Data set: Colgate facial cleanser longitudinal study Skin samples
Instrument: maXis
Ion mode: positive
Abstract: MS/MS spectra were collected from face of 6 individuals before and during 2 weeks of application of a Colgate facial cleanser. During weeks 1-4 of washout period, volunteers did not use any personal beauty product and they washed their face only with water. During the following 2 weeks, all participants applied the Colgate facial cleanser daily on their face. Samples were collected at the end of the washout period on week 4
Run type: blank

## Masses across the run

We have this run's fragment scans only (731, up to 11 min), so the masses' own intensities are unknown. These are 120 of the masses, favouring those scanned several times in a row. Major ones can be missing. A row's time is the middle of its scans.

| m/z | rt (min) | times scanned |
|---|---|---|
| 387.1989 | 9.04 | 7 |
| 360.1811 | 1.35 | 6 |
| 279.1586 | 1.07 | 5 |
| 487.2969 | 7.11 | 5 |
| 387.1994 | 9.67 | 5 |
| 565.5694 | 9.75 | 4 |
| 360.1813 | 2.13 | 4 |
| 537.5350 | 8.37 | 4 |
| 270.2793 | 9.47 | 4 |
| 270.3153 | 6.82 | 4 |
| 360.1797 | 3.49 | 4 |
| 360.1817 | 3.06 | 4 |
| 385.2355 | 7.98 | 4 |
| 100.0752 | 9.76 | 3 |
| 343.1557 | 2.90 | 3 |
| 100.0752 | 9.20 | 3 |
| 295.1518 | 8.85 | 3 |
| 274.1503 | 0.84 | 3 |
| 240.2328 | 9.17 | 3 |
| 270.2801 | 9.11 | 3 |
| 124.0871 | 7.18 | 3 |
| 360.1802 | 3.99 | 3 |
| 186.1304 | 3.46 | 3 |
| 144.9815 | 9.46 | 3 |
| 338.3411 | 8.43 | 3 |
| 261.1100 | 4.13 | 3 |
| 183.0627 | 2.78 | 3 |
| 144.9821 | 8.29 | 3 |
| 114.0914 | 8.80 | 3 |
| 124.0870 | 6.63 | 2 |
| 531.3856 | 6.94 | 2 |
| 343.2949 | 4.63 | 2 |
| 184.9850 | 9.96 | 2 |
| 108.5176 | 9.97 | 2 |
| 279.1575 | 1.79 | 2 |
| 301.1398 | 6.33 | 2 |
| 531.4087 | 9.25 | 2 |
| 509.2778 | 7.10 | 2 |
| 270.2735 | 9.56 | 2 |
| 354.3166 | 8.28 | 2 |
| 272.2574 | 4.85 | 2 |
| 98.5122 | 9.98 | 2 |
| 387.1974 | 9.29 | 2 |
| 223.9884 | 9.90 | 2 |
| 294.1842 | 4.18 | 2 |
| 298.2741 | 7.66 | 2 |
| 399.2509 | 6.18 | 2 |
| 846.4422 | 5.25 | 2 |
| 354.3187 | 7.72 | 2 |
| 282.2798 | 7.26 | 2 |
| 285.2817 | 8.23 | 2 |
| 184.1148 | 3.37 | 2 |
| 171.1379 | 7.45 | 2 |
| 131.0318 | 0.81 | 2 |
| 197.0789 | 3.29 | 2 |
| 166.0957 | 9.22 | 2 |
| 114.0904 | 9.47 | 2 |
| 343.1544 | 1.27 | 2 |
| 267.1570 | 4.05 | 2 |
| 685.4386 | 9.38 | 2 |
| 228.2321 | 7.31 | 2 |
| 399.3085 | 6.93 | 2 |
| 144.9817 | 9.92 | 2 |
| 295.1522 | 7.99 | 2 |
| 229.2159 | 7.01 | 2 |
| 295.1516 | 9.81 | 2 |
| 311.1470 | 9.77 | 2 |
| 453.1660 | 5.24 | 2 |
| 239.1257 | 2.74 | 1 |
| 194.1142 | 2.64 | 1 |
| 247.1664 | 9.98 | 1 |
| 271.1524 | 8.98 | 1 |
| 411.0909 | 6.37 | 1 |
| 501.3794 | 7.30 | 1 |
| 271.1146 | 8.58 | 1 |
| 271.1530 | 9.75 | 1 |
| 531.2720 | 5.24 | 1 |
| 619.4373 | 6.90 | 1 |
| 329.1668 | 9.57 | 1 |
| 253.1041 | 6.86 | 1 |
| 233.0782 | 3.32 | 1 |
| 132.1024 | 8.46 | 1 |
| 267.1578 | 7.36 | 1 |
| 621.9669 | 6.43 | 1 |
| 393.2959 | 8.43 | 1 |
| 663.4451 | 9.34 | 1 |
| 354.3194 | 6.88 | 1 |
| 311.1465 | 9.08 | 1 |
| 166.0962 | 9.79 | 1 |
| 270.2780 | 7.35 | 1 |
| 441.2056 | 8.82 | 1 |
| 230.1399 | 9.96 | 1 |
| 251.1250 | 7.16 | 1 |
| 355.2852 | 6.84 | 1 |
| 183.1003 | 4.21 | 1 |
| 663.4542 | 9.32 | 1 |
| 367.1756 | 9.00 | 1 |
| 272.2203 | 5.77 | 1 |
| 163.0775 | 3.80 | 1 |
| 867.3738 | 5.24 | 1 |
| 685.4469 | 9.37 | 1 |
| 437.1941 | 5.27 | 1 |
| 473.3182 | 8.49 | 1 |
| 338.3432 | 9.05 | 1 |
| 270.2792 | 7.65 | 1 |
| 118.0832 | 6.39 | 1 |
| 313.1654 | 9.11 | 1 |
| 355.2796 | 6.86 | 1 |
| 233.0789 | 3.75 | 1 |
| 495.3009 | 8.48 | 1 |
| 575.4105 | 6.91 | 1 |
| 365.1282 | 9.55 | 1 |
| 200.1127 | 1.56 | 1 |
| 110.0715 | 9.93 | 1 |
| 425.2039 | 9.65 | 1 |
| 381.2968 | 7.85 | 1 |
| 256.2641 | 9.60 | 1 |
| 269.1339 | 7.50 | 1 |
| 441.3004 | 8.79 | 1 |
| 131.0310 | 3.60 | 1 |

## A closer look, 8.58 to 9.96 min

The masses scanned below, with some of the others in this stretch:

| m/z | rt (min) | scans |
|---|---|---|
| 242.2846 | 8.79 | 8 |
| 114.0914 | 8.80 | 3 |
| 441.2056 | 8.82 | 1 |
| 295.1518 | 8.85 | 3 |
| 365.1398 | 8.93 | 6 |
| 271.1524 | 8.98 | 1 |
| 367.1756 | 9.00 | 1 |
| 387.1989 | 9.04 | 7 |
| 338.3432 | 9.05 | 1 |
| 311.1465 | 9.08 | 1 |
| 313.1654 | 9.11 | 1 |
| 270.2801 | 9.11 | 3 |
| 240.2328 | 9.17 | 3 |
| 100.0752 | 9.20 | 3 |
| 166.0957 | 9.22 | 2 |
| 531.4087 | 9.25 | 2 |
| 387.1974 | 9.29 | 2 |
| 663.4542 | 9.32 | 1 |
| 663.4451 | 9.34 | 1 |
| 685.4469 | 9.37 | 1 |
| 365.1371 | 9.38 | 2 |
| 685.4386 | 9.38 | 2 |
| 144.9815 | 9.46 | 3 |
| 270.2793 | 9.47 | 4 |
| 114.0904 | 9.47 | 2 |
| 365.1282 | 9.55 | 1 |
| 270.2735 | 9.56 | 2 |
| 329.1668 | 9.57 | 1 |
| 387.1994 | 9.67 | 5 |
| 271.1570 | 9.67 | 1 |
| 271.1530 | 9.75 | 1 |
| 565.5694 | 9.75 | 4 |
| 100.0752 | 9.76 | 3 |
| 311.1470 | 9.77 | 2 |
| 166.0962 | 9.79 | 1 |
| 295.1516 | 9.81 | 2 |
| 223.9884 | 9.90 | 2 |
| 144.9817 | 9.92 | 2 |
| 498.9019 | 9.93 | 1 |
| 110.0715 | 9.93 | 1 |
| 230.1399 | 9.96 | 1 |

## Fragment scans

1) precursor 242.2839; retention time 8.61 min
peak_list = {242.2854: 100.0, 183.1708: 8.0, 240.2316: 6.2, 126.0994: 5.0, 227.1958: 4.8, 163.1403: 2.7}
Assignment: The ion is C16H36N+.

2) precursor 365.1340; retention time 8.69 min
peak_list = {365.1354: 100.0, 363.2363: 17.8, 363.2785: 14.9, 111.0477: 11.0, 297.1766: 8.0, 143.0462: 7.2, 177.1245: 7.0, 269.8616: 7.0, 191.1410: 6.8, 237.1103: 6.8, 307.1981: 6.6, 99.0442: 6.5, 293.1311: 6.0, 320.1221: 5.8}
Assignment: Best ion formula, uncertain: C20H22NaO5+. Another ion of the same compound would help confirm this.

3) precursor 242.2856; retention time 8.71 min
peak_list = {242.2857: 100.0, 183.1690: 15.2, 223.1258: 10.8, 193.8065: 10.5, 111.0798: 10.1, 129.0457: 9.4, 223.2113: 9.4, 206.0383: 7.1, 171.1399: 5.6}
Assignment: The ion is C16H36N+. A better scan would help confirm this.

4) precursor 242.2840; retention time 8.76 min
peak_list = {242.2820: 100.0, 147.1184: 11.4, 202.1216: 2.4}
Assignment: Best ion formula, uncertain: C16H36N+. A better scan would help confirm this.

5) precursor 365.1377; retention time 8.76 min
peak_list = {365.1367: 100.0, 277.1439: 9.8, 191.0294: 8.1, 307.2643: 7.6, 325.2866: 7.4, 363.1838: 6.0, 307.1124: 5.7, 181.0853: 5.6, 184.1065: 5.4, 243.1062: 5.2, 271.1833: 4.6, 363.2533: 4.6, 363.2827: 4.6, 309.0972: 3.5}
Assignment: Best ion formula, uncertain: C20H22NaO5+. Another ion of the same compound would help confirm this.

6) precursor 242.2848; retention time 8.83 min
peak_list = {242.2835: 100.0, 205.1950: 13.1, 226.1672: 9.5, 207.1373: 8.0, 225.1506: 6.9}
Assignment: Best ion formula, uncertain: C16H36N+.

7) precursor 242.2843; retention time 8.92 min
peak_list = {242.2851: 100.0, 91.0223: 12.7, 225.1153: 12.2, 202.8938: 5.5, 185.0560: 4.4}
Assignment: The ion is C16H36N+.

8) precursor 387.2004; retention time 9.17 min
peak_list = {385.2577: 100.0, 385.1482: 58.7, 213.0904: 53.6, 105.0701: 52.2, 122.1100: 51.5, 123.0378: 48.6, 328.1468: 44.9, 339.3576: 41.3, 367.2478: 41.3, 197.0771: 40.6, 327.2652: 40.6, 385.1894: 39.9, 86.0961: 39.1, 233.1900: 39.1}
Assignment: Small ions: 105.0701 C8H9+, 86.0961 C5H12N+.

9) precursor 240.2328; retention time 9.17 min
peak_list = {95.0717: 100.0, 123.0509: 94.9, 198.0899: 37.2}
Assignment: Best ion formula, uncertain: C15H30NO+. A better scan would help confirm this.

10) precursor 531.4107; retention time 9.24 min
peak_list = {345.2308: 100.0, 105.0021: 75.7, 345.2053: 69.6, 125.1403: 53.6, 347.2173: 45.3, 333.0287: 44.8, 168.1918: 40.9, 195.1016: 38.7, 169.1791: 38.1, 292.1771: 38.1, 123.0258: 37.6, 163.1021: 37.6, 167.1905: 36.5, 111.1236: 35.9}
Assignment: Best ion formula, uncertain: C30H59O5S+. A better scan would help confirm this. Much of the strong signal is not assigned to this ion.

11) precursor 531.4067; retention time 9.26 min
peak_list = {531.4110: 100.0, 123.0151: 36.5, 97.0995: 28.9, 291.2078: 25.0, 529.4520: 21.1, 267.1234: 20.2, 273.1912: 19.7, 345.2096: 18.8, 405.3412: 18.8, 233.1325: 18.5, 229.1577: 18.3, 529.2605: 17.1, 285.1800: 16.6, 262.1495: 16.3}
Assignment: Best ion formula, uncertain: C30H59O5S+.

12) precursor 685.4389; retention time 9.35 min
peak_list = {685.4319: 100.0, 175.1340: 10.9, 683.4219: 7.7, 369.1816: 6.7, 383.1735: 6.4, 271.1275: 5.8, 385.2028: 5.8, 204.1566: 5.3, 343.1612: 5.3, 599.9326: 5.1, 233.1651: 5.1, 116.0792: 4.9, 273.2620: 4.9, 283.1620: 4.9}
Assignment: Best ion formula, uncertain: C42H63NaO4P+. Another ion of the same compound would help confirm this.

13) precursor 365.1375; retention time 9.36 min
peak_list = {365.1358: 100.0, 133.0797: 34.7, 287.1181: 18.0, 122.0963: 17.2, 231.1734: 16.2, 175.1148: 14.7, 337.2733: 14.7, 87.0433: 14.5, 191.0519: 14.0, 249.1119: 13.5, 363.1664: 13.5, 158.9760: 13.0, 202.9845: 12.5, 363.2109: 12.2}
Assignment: Best ion formula, uncertain: C20H22NaO5+. Another ion of the same compound would help confirm this. Much of the strong signal is not assigned to this ion.

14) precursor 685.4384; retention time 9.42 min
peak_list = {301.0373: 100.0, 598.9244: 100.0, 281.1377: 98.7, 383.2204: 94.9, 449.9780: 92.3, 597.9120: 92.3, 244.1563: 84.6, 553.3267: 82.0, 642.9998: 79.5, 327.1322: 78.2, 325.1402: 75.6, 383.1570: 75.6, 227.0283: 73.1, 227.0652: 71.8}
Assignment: Best ion formula, uncertain: C42H63NaO4P+. Another ion of the same compound would help confirm this.

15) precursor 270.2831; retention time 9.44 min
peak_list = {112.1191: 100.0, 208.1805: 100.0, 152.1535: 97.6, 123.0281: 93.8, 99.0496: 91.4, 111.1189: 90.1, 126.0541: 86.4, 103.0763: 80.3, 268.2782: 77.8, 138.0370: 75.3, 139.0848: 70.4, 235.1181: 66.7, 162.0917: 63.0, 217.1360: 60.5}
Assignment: Not annotated.

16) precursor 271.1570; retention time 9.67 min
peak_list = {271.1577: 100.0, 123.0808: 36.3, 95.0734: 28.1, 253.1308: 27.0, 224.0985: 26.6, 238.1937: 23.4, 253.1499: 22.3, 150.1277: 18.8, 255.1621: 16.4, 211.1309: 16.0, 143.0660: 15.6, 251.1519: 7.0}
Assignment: Losses from the precursor: HF to 251.1519. Small ions: 150.1277 C10H16N+.

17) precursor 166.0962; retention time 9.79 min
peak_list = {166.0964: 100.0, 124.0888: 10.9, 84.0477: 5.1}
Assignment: Likely formula C8H11N3O ([M+H]+, ion C8H12N3O+).

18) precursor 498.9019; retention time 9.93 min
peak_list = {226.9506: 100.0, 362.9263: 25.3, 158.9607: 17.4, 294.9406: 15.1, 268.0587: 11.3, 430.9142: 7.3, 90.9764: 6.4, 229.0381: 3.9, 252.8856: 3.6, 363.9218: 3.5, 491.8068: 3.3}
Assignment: Likely salt cluster ion.

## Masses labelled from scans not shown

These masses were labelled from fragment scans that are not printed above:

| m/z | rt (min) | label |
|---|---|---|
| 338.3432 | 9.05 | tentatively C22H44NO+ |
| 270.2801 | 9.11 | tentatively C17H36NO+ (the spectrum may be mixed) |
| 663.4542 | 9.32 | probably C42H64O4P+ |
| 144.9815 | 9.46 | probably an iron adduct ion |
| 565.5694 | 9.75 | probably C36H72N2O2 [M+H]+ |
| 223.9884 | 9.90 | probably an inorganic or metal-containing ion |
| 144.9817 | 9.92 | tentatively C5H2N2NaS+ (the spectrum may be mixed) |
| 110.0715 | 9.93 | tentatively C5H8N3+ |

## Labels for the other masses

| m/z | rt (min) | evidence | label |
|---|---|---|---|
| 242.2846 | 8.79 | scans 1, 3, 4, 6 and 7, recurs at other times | probably C16H36N+ (perhaps background, or a peak's tail) |
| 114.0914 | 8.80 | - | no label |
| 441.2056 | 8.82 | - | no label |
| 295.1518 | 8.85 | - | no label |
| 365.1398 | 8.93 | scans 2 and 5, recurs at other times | tentatively C20H22NaO5+ (perhaps background, or a peak's tail) |
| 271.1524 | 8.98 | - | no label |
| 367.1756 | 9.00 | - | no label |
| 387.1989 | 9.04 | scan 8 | no label |
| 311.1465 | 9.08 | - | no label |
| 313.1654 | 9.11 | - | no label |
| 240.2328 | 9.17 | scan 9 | tentatively C15H30NO+ |
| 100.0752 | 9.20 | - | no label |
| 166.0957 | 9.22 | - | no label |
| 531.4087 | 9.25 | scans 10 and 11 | tentatively C30H59O5S+ (the spectrum may be mixed) |
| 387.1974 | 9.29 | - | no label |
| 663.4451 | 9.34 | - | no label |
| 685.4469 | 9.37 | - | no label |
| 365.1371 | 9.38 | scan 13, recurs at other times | tentatively C20H22NaO5+ (the spectrum may be mixed) (perhaps background, or a peak's tail) |
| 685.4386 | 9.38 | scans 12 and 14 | tentatively C42H63NaO4P+ |
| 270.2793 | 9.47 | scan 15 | no label |
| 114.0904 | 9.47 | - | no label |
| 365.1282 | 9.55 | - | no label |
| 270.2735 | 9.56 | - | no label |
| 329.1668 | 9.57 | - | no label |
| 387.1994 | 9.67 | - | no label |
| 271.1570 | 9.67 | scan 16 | no label |
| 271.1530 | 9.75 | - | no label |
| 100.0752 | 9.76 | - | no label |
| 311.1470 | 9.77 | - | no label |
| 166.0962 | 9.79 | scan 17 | probably C8H11N3O [M+H]+ |
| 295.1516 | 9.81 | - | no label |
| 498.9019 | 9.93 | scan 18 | probably a salt cluster ion |
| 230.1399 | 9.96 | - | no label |